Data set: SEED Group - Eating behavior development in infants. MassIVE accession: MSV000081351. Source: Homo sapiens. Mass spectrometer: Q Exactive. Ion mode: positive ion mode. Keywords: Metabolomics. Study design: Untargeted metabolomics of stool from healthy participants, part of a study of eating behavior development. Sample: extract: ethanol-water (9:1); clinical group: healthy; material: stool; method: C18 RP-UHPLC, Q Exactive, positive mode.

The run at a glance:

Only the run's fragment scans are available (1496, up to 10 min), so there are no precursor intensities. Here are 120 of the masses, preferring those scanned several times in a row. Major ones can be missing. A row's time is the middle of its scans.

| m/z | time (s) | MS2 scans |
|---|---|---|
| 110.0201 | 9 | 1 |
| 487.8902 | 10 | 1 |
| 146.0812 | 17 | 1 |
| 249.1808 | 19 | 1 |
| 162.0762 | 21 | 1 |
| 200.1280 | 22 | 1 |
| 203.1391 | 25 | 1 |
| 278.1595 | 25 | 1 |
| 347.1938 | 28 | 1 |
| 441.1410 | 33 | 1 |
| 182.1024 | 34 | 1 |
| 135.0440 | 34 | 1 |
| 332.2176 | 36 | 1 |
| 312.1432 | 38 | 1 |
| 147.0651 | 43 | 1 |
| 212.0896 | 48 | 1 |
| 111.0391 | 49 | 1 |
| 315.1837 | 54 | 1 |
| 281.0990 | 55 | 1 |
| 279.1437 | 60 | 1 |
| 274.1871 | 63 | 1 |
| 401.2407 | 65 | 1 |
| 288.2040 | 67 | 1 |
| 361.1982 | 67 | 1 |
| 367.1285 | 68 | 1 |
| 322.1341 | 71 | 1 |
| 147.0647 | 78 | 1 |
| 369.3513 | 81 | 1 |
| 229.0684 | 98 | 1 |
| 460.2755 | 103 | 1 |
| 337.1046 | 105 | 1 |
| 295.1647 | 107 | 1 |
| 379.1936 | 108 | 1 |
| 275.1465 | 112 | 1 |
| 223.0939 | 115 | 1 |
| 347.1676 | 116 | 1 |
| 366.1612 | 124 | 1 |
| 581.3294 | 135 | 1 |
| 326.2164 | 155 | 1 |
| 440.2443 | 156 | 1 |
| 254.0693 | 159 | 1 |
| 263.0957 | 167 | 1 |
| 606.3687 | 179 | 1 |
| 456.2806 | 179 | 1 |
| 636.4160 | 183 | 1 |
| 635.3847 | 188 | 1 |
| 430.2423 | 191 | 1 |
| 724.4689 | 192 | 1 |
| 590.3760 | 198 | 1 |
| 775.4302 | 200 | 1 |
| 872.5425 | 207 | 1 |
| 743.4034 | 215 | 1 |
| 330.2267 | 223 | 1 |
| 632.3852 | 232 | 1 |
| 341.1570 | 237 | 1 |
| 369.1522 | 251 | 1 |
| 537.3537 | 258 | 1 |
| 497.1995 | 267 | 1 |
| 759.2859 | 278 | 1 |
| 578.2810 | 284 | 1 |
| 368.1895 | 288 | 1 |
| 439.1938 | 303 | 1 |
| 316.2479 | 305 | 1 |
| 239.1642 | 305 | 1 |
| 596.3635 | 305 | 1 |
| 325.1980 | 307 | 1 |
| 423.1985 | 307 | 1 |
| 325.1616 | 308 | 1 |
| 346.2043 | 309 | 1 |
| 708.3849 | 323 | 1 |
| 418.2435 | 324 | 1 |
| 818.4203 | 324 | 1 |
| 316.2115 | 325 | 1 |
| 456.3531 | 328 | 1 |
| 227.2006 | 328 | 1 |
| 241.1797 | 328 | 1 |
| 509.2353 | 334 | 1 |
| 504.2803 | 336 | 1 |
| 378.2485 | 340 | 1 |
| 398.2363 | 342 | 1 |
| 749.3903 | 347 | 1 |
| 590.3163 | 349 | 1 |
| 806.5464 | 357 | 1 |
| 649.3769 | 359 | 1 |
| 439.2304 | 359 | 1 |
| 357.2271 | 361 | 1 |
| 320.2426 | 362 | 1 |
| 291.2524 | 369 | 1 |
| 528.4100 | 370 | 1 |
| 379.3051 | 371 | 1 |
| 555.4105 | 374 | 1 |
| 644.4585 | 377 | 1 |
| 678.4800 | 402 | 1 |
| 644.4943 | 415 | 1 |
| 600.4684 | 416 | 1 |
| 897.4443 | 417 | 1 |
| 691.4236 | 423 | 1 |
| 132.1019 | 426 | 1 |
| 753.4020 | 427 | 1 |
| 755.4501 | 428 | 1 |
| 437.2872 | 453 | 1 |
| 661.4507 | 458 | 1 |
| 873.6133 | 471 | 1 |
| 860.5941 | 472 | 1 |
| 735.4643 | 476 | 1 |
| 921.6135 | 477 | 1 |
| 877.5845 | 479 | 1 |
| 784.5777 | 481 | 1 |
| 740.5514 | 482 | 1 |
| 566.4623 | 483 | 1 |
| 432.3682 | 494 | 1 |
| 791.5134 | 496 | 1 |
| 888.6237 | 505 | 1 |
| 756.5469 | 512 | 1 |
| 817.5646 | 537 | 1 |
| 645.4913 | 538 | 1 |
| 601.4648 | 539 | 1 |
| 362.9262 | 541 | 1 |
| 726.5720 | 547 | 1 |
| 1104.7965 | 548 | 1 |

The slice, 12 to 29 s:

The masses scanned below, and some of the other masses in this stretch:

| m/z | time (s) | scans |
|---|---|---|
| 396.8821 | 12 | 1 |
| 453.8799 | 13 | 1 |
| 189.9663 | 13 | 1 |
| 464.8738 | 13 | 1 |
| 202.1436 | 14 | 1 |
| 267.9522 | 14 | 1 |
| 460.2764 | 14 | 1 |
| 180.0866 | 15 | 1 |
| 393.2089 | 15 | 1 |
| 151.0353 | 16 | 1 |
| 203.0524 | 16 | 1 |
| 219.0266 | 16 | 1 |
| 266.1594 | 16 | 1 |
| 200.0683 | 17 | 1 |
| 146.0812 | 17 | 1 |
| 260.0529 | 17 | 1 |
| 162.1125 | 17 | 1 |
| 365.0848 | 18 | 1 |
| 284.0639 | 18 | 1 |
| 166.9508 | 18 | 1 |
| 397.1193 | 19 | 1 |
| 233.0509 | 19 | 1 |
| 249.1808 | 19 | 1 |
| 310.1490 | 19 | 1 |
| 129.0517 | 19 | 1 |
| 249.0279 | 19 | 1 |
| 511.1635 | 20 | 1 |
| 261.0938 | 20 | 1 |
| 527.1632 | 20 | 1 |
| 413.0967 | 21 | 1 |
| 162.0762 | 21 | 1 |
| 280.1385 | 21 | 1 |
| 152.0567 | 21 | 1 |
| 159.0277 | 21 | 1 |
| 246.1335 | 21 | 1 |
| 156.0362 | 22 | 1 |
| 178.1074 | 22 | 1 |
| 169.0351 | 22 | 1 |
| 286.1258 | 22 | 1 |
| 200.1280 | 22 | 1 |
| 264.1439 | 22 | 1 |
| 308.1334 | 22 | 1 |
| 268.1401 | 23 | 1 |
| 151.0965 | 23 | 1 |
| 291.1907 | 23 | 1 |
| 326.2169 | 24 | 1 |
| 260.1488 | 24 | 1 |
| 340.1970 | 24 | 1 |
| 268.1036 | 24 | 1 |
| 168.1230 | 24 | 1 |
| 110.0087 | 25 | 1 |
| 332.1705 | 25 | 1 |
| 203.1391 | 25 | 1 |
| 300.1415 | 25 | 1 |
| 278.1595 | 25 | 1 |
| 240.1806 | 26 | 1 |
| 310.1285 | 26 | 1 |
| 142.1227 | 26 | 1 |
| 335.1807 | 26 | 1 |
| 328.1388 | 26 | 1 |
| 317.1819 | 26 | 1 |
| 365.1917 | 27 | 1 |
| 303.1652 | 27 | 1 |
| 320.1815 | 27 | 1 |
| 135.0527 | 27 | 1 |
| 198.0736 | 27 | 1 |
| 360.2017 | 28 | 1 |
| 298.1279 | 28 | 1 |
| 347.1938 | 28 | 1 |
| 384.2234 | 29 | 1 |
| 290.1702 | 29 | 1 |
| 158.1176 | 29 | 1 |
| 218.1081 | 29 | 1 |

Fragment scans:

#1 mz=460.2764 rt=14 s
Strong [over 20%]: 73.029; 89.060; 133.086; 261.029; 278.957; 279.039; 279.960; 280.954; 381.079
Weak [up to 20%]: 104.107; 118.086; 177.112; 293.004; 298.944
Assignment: The ion is C19H42NO11+. A better scan would help confirm this. Much of the strong signal is not assigned to this ion.

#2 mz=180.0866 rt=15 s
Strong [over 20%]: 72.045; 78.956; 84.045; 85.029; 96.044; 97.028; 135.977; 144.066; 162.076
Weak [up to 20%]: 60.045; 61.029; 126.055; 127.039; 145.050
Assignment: Formula C6H13NO5, ion [M+H]+. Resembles Glucosamine (NC1C(O)OC(CO)C(O)C1O) but not peak for peak; possibly an isomer. Could also be 2-amino-3,4,5,6-tetrahydroxyhexanal (NC(C=O)C(O)C(O)C(O)CO). (Organic oxygen compounds > Organooxygen compounds).
Assigned peaks: 60.045 C2H6NO+ | 61.029 C2H5O2+ | 72.045 C3H6NO+ | 84.045 C4H6NO+ | 85.029 C4H5O2+ | 96.044 C5H6NO+ | 97.028 C5H5O2+ | 126.055 C6H8NO2+ (3 H2O lost) | 127.039 C6H7O3+ (2 H2O + NH3 lost) | 144.066 C6H10NO3+ (2 H2O lost) | 145.050 C6H9O4+ (H2O + NH3 lost) | 162.076 C6H12NO4+ (H2O lost)

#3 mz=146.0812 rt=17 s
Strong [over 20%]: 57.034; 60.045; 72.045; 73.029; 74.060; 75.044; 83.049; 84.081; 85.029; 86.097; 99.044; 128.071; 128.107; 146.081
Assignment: The ion is C6H12NO3+. Likely class: Organooxygen compounds.
Assigned peaks: 57.034 C3H5O+ (C3H7NO2 lost) | 60.045 C2H6NO+ (C4H6O2 lost) | 72.045 C3H6NO+ (C3H6O2 lost) | 73.029 C3H5O2+ (C3H7NO lost) | 74.060 C3H8NO+ (C3H4O2 lost) | 75.044 C3H7O2+ (C3H5NO lost) | 83.049 C5H7O+ (CH5NO2 lost) | 84.081 C5H10N+ (CH2O3 lost) | 85.029 C4H5O2+ (C2H7NO lost) | 99.044 C5H7O2+ (CH5NO lost) | 128.071 C6H10NO2+ (H2O lost) | 146.081 C6H12NO3+ precursor

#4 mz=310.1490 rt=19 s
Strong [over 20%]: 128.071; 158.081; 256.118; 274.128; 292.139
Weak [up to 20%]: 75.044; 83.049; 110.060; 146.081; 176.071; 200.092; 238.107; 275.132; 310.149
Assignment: The ion is C12H24NO8+. Likely class: Organooxygen compounds.
Assigned peaks: 75.044 C3H7O2+ | 83.049 C5H7O+ | 110.060 C6H8NO+ | 128.071 C6H10NO2+ | 146.081 C6H12NO3+ | 158.081 C7H12NO3+ | 176.071 C10H10NO2+ | 200.092 C9H14NO4+ | 238.107 C12H16NO4+ | 256.118 C12H18NO5+ (3 H2O lost) | 274.128 C12H20NO6+ (2 H2O lost) | 292.139 C12H22NO7+ (H2O lost) | 310.149 C12H24NO8+ precursor

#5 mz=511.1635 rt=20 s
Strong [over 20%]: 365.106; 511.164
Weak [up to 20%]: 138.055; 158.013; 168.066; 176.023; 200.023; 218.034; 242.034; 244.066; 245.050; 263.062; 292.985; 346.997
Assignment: C18H32NaO15+; most likely C18H32O15 as [M+Na]+. No structure assigned. A better scan would help confirm this.
Ranked candidates for C18H32O15 [M+Na]+: CC1OC(OC2C(O)C(CO)OC(O)C2OC2OC(CO)C(O)C(O)C2O)C(O)C(O)C1O (0.07) | Glycan 3-Fucosyllactose, CC1OC(OC2C(O)C(O)OC(CO)C2OC2OC(CO)C(O)C(O)C2O)C(O)C(O)C1O (0.04) | none of these (0.89)
Assigned peaks: 245.050 C6H13O10+ | 263.062 C6H15O11+ | 365.106 C12H22NaO11+ | 511.164 C18H32NaO15+ precursor

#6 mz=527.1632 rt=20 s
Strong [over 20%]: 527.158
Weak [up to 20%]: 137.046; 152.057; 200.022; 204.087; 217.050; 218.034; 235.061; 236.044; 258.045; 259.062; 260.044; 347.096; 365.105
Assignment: By mass alone: 137.046 C5H5N4O+. No confident formula. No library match.

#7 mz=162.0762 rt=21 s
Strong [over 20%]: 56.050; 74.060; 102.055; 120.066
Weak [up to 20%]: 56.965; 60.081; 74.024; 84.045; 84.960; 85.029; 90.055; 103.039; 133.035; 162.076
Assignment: The ion is C6H12NO4+. Likely class: Carboxylic acids and derivatives.
Assigned peaks: 56.050 C3H6N+ | 60.081 C3H10N+ | 74.024 C2H4NO2+ (C4H8O2 lost) | 74.060 C3H8NO+ (C3H4O3 lost) | 84.045 C4H6NO+ (C2H6O3 lost) | 85.029 C4H5O2+ (C2H7NO2 lost) | 102.055 C4H8NO2+ (C2H4O2 lost) | 103.039 C4H7O3+ (C2H5NO lost) | 120.066 C4H10NO3+ (C2H2O lost) | 162.076 C6H12NO4+ precursor

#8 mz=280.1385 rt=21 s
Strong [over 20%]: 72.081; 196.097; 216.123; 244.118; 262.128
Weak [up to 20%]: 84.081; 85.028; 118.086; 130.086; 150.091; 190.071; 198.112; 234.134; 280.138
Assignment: C11H22NO7+; most likely C11H21NO7 as [M+H]+. No structure assigned. Likely class: Carboxylic acids and derivatives.
Ranked candidates for C11H21NO7 [M+H]+: N-(1-Deoxy-1-fructosyl)valine, CC(C)C(NCC1(O)OC(CO)C(O)C1O)C(=O)O (0.15) | CC(C)C(NCC(=O)C(O)C(O)C(O)CO)C(=O)O (0.08) | N-(1-deoxy-fructopyranos-1-yl)-valine betaine, CC(C)C(NCC1(O)OCC(O)C(O)C1O)C(=O)O (0.07) | none of these (0.70)
Assigned peaks: 72.081 C4H10N+ | 84.081 C5H10N+ | 85.028 C4H5O2+ | 118.086 C5H12NO2+ | 130.086 C6H12NO2+ | 150.091 C9H12NO+ | 190.071 C7H12NO5+ (C4H10O2 lost) | 196.097 C10H14NO3+ | 198.112 C10H16NO3+ | 216.123 C10H18NO4+ (CH2O2 + H2O lost) | 234.134 C10H20NO5+ (CH2O2 lost) | 244.118 C11H18NO5+ (2 H2O lost) | 262.128 C11H20NO6+ (H2O lost) | 280.138 C11H22NO7+ precursor

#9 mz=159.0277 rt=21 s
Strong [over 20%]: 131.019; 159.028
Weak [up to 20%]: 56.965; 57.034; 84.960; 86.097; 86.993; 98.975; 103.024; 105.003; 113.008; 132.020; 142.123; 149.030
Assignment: Best ion formula, uncertain: C5H4N4NaO+. Another ion of the same compound would help confirm this. Much of the strong signal is not assigned to this ion.

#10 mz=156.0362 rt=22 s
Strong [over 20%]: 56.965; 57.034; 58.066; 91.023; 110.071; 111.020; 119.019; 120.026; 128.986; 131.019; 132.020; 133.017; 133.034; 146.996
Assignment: No confident formula. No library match.

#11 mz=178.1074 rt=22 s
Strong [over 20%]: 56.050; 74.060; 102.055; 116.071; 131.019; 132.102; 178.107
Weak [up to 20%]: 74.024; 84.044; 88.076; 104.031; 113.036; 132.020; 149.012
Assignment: C7H16NO4+; most likely C7H15NO4 as [M+H]+. No structure assigned. Likely class: Carboxylic acids and derivatives.
Ranked candidates for C7H15NO4 [M+H]+: CC(CO)NC(C(=O)O)C(C)O (0.23) | 2-amino-4-(2-hydroxypropoxy)butanoic acid, CC(O)COCCC(N)C(=O)O (0.04) | none of these (0.73)
Assigned peaks: 56.050 C3H6N+ | 74.024 C2H4NO2+ | 74.060 C3H8NO+ | 84.044 C4H6NO+ | 88.076 C4H10NO+ (C3H6O3 lost) | 102.055 C4H8NO2+ (C3H8O2 lost) | 116.071 C5H10NO2+ (C2H6O2 lost) | 132.102 C6H14NO2+ (CH2O2 lost) | 178.107 C7H16NO4+ precursor

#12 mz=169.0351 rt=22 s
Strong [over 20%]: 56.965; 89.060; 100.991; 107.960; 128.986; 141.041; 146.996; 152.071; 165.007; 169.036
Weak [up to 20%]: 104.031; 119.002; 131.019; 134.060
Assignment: The ion is C5H5N4O3+. A better scan would help confirm this. Much of the strong signal is not assigned to this ion.

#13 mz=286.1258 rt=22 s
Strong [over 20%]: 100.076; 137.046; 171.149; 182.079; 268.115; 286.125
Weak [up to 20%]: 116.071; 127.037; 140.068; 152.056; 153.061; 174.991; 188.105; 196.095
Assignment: The ion is C11H21NNaO6+. Another ion of the same compound would help confirm this.
Assigned peaks: 100.076 C5H10NO+ | 116.071 C5H10NO2+ | 127.037 C4H8NaO3+ | 140.068 C5H11NNaO2+ | 182.079 C7H13NNaO3+ | 196.095 C8H15NNaO3+ (C3H6O3 lost) | 268.115 C11H19NNaO5+ (H2O lost) | 286.125 C11H21NNaO6+ precursor

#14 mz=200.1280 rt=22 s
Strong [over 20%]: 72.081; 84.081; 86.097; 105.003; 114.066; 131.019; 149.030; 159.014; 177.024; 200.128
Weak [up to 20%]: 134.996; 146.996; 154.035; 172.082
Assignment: C10H18NO3+; most likely C10H17NO3 as [M+H]+. No structure assigned. Much of the strong signal is not assigned to this ion.

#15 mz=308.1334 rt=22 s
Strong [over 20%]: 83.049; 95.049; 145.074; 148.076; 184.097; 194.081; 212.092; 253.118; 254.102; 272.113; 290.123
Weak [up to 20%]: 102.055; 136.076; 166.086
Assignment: The ion is C12H22NO8+.
Ranked candidates for C12H21NO8 [M+H]+: CC(=O)NC1C(O)CC(O)(C(=O)O)CC1C(O)C(O)CO (0.14) | COC(=O)C1(O)CC(O)C(NC(C)=O)C(CC(O)CO)O1 (0.12) | CC(=O)NC1C(C)CC(O)(C(=O)O)OC1C(O)C(O)CO (0.10) | none of these (0.64)
Assigned peaks: 83.049 C5H7O+ | 95.049 C6H7O+ | 102.055 C4H8NO2+ | 136.076 C8H10NO+ | 148.076 C9H10NO+ | 166.086 C9H12NO2+ | 184.097 C9H14NO3+ | 194.081 C10H12NO3+ | 212.092 C10H14NO4+ | 254.102 C12H16NO5+ (3 H2O lost) | 272.113 C12H18NO6+ (2 H2O lost) | 290.123 C12H20NO7+ (H2O lost)

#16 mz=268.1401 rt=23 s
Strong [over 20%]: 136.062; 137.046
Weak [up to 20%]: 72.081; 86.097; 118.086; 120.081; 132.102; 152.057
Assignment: C11H18N5O3+; most likely C11H17N5O3 as [M+H]+. No structure assigned. Likely class: Carboxylic acids and derivatives.
Assigned peaks: 86.097 C5H12N+ | 118.086 C5H12NO2+ | 132.102 C6H14NO2+ | 136.062 C5H6N5+ | 137.046 C5H5N4O+ | 152.057 C5H6N5O+

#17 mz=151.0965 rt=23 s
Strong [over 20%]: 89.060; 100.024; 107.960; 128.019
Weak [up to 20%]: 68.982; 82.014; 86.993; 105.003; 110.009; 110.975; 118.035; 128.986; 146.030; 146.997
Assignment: Likely Triethylene glycol, OCCOCCOCCO (C6H14O4, [M+H]+). Much of the strong signal is not assigned to this ion.

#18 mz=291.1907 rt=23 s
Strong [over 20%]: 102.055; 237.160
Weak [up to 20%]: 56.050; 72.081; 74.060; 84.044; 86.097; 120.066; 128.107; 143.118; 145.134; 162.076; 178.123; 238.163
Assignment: C13H27N2O5+; most likely C13H26N2O5 as [M+H]+. No structure assigned. A better scan would help confirm this.
Assigned peaks: 56.050 C3H6N+ | 72.081 C4H10N+ | 74.060 C3H8NO+ | 84.044 C4H6NO+ | 86.097 C5H12N+ | 102.055 C4H8NO2+ | 120.066 C4H10NO3+ | 128.107 C7H14NO+ | 143.118 C7H15N2O+ | 145.134 C7H17N2O+ | 162.076 C6H12NO4+ | 178.123 C11H16NO+ | 237.160 C13H21N2O2+ (3 H2O lost)

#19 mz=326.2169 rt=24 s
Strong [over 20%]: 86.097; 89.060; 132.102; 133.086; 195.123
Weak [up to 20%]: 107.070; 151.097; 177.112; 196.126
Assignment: Best ion formula, uncertain: C14H32NO7+. Another ion of the same compound would help confirm this.
Assigned peaks: 86.097 C5H12N+ | 89.060 C4H9O2+ | 107.070 C4H11O3+ | 132.102 C6H14NO2+ | 151.097 C6H15O4+ | 177.112 C8H17O4+ | 195.123 C8H19O5+

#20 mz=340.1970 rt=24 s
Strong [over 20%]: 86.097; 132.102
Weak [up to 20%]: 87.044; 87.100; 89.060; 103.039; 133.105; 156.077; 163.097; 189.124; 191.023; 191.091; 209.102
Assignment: Best ion formula, uncertain: C14H30NO8+.
Assigned peaks: 86.097 C5H12N+ | 87.044 C4H7O2+ | 103.039 C4H7O3+ | 132.102 C6H14NO2+ | 163.097 C7H15O4+ | 191.091 C8H15O5+ | 209.102 C8H17O6+

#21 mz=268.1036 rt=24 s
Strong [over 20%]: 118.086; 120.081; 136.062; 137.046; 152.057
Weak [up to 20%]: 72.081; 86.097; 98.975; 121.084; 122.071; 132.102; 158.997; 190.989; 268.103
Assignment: Likely Adenosine, Nc1ncnc2c1ncn2C1OC(CO)C(O)C1O (C10H13N5O4, [M+H]+). Likely class: Purine nucleosides.
Ranked candidates for C10H13N5O4 [M+H]+: Adenosine, Nc1ncnc2c1ncn2C1OC(CO)C(O)C1O (0.75) | none of these (0.25)
Assigned peaks: 72.081 C4H10N+ | 120.081 C8H10N+ | 122.071 C6H8N3+ | 136.062 C5H6N5+ protonated adenine | 137.046 C5H5N4O+ | 152.057 C5H6N5O+ | 268.103 C10H14N5O4+ precursor

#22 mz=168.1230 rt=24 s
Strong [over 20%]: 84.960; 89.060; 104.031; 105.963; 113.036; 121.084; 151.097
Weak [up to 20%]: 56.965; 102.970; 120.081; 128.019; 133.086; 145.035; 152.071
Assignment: Comes out with scan 17, and the two masses fit one molecule, C6H14O4, as [M+H]+ there and [M+NH4]+ here. Tentatively Triethylene glycol, OCCOCCOCCO (C6H14O4, [M+NH4]+). Much of the strong signal is not assigned to this ion.

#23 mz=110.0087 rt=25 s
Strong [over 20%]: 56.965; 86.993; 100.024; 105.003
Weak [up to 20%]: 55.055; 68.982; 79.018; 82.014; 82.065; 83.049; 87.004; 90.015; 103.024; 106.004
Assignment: Reads as magnesium adduct ion (MgC3H4NO2+).

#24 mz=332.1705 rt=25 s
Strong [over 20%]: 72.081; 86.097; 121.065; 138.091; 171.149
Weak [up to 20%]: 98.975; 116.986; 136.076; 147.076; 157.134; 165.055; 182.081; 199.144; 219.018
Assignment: By mass alone: 171.149 C9H19N2O+, 157.134 C8H17N2O+, 147.076 C5H11N2O3+, 138.091 C8H12NO+, 136.076 C8H10NO+, 121.065 C8H9O+, 86.097 C5H12N+, 72.081 C4H10N+. Often a marker: 86.097 (leucine or isoleucine immonium); isomers are possible. No confident formula. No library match.

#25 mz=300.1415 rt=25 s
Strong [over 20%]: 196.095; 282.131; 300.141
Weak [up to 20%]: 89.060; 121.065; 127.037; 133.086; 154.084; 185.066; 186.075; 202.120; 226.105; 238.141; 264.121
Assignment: The ion is C12H23NNaO6+. Another ion of the same compound would help confirm this.
Assigned peaks: 89.060 C4H9O2+ | 121.065 C8H9O+ | 127.037 C4H8NaO3+ | 154.084 C6H13NNaO2+ | 186.075 C6H13NNaO4+ | 196.095 C8H15NNaO3+ | 226.105 C9H17NNaO4+ (C3H6O2 lost) | 238.141 C11H21NNaO3+ (CH2O3 lost) | 282.131 C12H21NNaO5+ (H2O lost) | 300.141 C12H23NNaO6+ precursor

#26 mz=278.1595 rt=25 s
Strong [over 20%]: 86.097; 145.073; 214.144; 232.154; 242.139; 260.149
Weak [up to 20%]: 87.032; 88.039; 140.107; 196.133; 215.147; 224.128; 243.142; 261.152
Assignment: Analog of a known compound (CC(C)CC(NC(C=O)C(O)C(O)C(O)CO)C(=O)O); mass difference -15.9949, -O. Formula C12H23NO6, [M+H]+. The scaffold is a hypothesis.
Assigned peaks: 86.097 C5H12N+ | 140.107 C8H14NO+ | 196.133 C11H18NO2+ | 214.144 C11H20NO3+ (CH2O2 + H2O lost) | 224.128 C12H18NO3+ (3 H2O lost) | 232.154 C11H22NO4+ (CH2O2 lost) | 242.139 C12H20NO4+ (2 H2O lost) | 260.149 C12H22NO5+ (H2O lost)

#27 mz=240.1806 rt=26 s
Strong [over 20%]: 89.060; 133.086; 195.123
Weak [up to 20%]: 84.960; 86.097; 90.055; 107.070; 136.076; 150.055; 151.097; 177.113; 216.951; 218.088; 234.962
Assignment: C10H26NO5+; most likely C10H22O5 as [M+NH4]+. No structure assigned.
Ranked candidates for C10H22O5 [M+NH4]+: 3,6,9,12-Tetraoxatetradecan-1-ol, CCOCCOCCOCCOCCO (0.32) | none of these (0.68)
Assigned peaks: 89.060 C4H9O2+ | 107.070 C4H11O3+ | 151.097 C6H15O4+ (C4H11NO lost) | 177.113 C8H17O4+ | 195.123 C8H19O5+ (C2H7N lost)

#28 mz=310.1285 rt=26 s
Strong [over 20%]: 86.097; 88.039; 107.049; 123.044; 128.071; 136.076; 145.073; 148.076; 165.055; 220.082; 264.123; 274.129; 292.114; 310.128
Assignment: C15H20NO6+; most likely C15H19NO6 as [M+H]+. No structure assigned. Likely class: Carboxylic acids and derivatives.
Assigned peaks: 86.097 C5H12N+ | 88.039 C3H6NO2+ | 107.049 C7H7O+ | 123.044 C7H7O2+ | 128.071 C6H10NO2+ | 136.076 C8H10NO+ | 148.076 C9H10NO+ | 165.055 C9H9O3+ | 220.082 C8H14NO6+ (C7H6 lost) | 264.123 C14H18NO4+ (CH2O2 lost) | 310.128 C15H20NO6+ precursor

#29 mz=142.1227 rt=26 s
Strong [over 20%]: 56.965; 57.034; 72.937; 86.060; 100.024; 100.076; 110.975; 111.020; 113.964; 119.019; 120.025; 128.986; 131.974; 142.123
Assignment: C8H16NO+; most likely C8H15NO as [M+H]+. No structure assigned. Much of the strong signal is not assigned to this ion.

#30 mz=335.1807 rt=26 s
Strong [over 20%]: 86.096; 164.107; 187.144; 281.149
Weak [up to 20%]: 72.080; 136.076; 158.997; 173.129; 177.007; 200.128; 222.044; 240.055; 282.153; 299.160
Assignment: Best ion formula, uncertain: C14H27N2O7+. A better scan would help confirm this.
Assigned peaks: 72.080 C4H10N+ | 86.096 C5H12N+ | 136.076 C8H10NO+ | 164.107 C10H14NO+ | 173.129 C8H17N2O2+ | 187.144 C9H19N2O2+ | 200.128 C10H18NO3+ | 281.149 C14H21N2O4+ (3 H2O lost) | 299.160 C14H23N2O5+ (2 H2O lost)

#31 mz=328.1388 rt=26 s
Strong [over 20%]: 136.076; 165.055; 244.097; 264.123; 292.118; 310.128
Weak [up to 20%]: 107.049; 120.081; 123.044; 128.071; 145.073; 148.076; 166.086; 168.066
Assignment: C15H22NO7+; most likely C15H21NO7 as [M+H]+. No structure assigned. Likely class: Carboxylic acids and derivatives.
Ranked candidates for C15H21NO7 [M+H]+: O=C(O)C(Cc1ccc(O)cc1)NCC1(O)OC(CO)CC1O (in silico) (0.07) | O=CC(NC(Cc1ccccc1)C(=O)O)C(O)C(O)C(O)CO (0.04) | none of these (0.89)
Assigned peaks: 107.049 C7H7O+ | 120.081 C8H10N+ | 123.044 C7H7O2+ | 128.071 C6H10NO2+ | 136.076 C8H10NO+ | 148.076 C9H10NO+ | 165.055 C9H9O3+ | 166.086 C9H12NO2+ | 168.066 C8H10NO3+ | 244.097 C14H14NO3+ | 264.123 C14H18NO4+ (CH2O2 + H2O lost) | 292.118 C15H18NO5+ (2 H2O lost) | 310.128 C15H20NO6+ (H2O lost)

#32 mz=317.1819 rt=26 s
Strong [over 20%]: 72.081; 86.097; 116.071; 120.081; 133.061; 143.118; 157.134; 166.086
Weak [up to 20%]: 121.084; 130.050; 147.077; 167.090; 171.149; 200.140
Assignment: Best ion formula, uncertain: C13H25N4O5+.
Ranked candidates for C13H24N4O5 [M+H]+: Ala-Leu-Asn, CC(C)CC(NC(=O)C(C)N)C(=O)NC(CC(N)=O)C(=O)O (0.14) | Ala-Ile-Asn, CCC(C)C(NC(=O)C(C)N)C(=O)NC(CC(N)=O)C(=O)O (0.10) | Leu-Asn-Ala, CC(C)CC(N)C(=O)NC(CC(N)=O)C(=O)NC(C)C(=O)O (0.08) | Leu-Ala-Asn, CC(C)CC(N)C(=O)NC(C)C(=O)NC(CC(N)=O)C(=O)O (0.06) | none of these (0.62)
Assigned peaks: 72.081 C4H10N+ | 86.097 C5H12N+ | 116.071 C5H10NO2+ | 120.081 C8H10N+ | 130.050 C5H8NO3+ | 133.061 C4H9N2O3+ | 143.118 C7H15N2O+ | 147.077 C5H11N2O3+ | 157.134 C8H17N2O+ | 166.086 C9H12NO2+ | 171.149 C9H19N2O+ | 200.140 C9H18N3O2+

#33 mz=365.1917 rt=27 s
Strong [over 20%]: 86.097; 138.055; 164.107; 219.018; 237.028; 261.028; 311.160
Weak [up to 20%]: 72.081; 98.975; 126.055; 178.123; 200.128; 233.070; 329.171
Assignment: Best ion formula, uncertain: C15H29N2O8+.
Assigned peaks: 72.081 C4H10N+ | 86.097 C5H12N+ | 126.055 C6H8NO2+ | 138.055 C7H8NO2+ | 164.107 C10H14NO+ | 178.123 C11H16NO+ | 200.128 C10H18NO3+ | 311.160 C15H23N2O5+ (3 H2O lost) | 329.171 C15H25N2O6+ (2 H2O lost)

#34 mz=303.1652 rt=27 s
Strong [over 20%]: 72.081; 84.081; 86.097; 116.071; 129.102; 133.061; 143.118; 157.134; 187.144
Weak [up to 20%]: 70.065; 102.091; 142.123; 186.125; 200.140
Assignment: Best ion formula, uncertain: C12H23N4O5+. A better scan would help confirm this.
Assigned peaks: 70.065 C4H8N+ | 72.081 C4H10N+ | 84.081 C5H10N+ | 86.097 C5H12N+ | 102.091 C5H12NO+ | 116.071 C5H10NO2+ | 129.102 C6H13N2O+ | 133.061 C4H9N2O3+ | 142.123 C8H16NO+ | 143.118 C7H15N2O+ | 157.134 C8H17N2O+ | 186.125 C8H16N3O2+ | 187.144 C9H19N2O2+ | 200.140 C9H18N3O2+

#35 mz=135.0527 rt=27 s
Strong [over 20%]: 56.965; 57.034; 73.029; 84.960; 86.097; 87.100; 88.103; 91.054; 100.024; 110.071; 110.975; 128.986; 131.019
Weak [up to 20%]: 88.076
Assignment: The ion is C5H8N2NaO+. Another ion of the same compound would help confirm this. Much of the strong signal is not assigned to this ion.

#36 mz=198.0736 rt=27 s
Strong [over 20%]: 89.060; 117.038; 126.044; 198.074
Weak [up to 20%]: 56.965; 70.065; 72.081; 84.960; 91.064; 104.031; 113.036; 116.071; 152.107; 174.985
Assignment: Best ion formula, uncertain: C7H13NNaO4+. Another ion of the same compound would help confirm this. Much of the strong signal is not assigned to this ion.

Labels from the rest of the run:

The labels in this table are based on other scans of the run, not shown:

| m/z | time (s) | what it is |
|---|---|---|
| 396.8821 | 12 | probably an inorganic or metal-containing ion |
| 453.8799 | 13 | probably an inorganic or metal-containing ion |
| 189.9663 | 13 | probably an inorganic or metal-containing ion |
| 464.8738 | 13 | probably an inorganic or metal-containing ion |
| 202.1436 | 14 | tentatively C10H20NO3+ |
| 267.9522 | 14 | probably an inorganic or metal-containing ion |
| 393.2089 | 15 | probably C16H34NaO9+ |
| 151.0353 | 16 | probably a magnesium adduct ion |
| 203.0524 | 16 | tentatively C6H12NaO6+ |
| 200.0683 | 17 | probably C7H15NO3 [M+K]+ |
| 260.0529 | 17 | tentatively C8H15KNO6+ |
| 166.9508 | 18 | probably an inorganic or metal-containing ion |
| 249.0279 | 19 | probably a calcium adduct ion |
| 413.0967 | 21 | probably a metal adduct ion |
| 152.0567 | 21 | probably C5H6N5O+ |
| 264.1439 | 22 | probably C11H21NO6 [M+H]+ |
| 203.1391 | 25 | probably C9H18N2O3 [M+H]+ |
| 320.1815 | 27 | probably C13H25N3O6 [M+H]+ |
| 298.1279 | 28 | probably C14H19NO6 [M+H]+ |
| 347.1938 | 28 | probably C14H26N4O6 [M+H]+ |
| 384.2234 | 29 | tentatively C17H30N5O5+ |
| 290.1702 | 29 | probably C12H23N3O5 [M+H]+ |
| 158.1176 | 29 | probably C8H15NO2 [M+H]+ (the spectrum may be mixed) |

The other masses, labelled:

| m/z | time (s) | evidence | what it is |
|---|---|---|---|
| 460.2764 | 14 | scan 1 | probably C19H42NO11+ (the spectrum may be mixed) |
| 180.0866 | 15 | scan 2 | tentatively Glucosamine or an isomer, C6H13NO5 [M+H]+ |
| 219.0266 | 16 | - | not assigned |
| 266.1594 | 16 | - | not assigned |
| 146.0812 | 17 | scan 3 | C6H12NO3+ |
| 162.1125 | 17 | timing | probably [M+H]+ of the molecule that gives 200.0683 (C7H15NO3) |
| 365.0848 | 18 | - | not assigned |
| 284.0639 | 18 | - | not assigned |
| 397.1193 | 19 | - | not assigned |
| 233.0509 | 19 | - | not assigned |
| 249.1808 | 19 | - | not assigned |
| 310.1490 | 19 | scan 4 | C12H24NO8+ |
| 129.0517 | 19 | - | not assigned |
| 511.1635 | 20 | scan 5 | probably C18H32O15 [M+Na]+ |
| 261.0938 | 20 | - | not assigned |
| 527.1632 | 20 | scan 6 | not assigned |
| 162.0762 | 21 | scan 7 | C6H12NO4+ |
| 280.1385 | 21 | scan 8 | probably C11H21NO7 [M+H]+ |
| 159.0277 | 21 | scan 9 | tentatively C5H4N4NaO+ (the spectrum may be mixed) |
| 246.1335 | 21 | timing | probably [M+H-H2O]+ of the molecule that gives 264.1439 (C11H21NO6) |
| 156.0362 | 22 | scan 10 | not assigned |
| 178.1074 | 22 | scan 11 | probably C7H15NO4 [M+H]+ |
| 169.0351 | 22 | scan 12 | probably C5H5N4O3+ (the spectrum may be mixed) |
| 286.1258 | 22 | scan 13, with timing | probably [M+Na]+ of the molecule that gives 264.1439 (C11H21NO6) |
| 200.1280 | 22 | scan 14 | probably C10H17NO3 [M+H]+ (the spectrum may be mixed) |
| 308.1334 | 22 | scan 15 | C12H22NO8+ |
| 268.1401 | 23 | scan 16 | probably C11H17N5O3 [M+H]+ |
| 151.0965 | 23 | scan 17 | likely Triethylene glycol, C6H14O4 [M+H]+ (the spectrum may be mixed), usually a lab contaminant |
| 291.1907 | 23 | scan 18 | probably C13H26N2O5 [M+H]+ |
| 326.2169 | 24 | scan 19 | tentatively C14H32NO7+ |
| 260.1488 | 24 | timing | probably [M+H-H2O]+ of the molecule that gives 278.1595 (C12H23NO6) |
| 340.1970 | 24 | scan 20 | tentatively C14H30NO8+ |
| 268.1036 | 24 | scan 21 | likely Adenosine, C10H13N5O4 [M+H]+ |
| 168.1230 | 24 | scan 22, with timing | probably [M+NH4]+ of the molecule that gives 151.0965 (likely Triethylene glycol), usually a lab contaminant |
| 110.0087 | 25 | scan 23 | probably a magnesium adduct ion |
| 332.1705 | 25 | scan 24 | not assigned |
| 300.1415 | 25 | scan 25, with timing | probably [M+Na]+ of the molecule that gives 278.1595 (C12H23NO6) |
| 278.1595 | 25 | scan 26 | probably C12H23NO6 [M+H]+ |
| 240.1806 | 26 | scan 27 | probably C10H22O5 [M+NH4]+ |
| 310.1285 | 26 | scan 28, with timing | probably [M+H-H2O]+ of the molecule that gives 328.1388 (C15H21NO7) |
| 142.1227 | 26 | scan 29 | probably C8H15NO [M+H]+ (the spectrum may be mixed) |
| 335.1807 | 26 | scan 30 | tentatively C14H27N2O7+ |
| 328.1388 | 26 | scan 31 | probably C15H21NO7 [M+H]+ |
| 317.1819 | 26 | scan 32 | tentatively C13H25N4O5+ |
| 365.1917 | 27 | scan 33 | tentatively C15H29N2O8+ |
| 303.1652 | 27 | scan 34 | tentatively C12H23N4O5+ |
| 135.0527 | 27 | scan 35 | probably C5H8N2NaO+ (the spectrum may be mixed) |
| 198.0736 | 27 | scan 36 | tentatively C7H13NNaO4+ (the spectrum may be mixed) |
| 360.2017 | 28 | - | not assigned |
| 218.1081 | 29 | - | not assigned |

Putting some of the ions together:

- At 17 s, 2 masses probably come from one molecule, C7H15NO3: 200.0683 [M+K]+ and 162.1125 [M+H]+.
- At 22 s, 3 masses probably come from one molecule, C11H21NO6: 264.1439 [M+H]+, 286.1258 [M+Na]+ and 246.1335 [M+H-H2O]+.
- At 23 s, 2 masses probably come from one molecule, likely Triethylene glycol (C6H14O4), usually a lab contaminant: 151.0965 [M+H]+ and 168.1230 [M+NH4]+.
- At 25 s, 3 masses probably come from one molecule, C12H23NO6: 278.1595 [M+H]+, 300.1415 [M+Na]+ and 260.1488 [M+H-H2O]+.
- At 26 s, 2 masses probably come from one molecule, C15H21NO7: 328.1388 [M+H]+ and 310.1285 [M+H-H2O]+.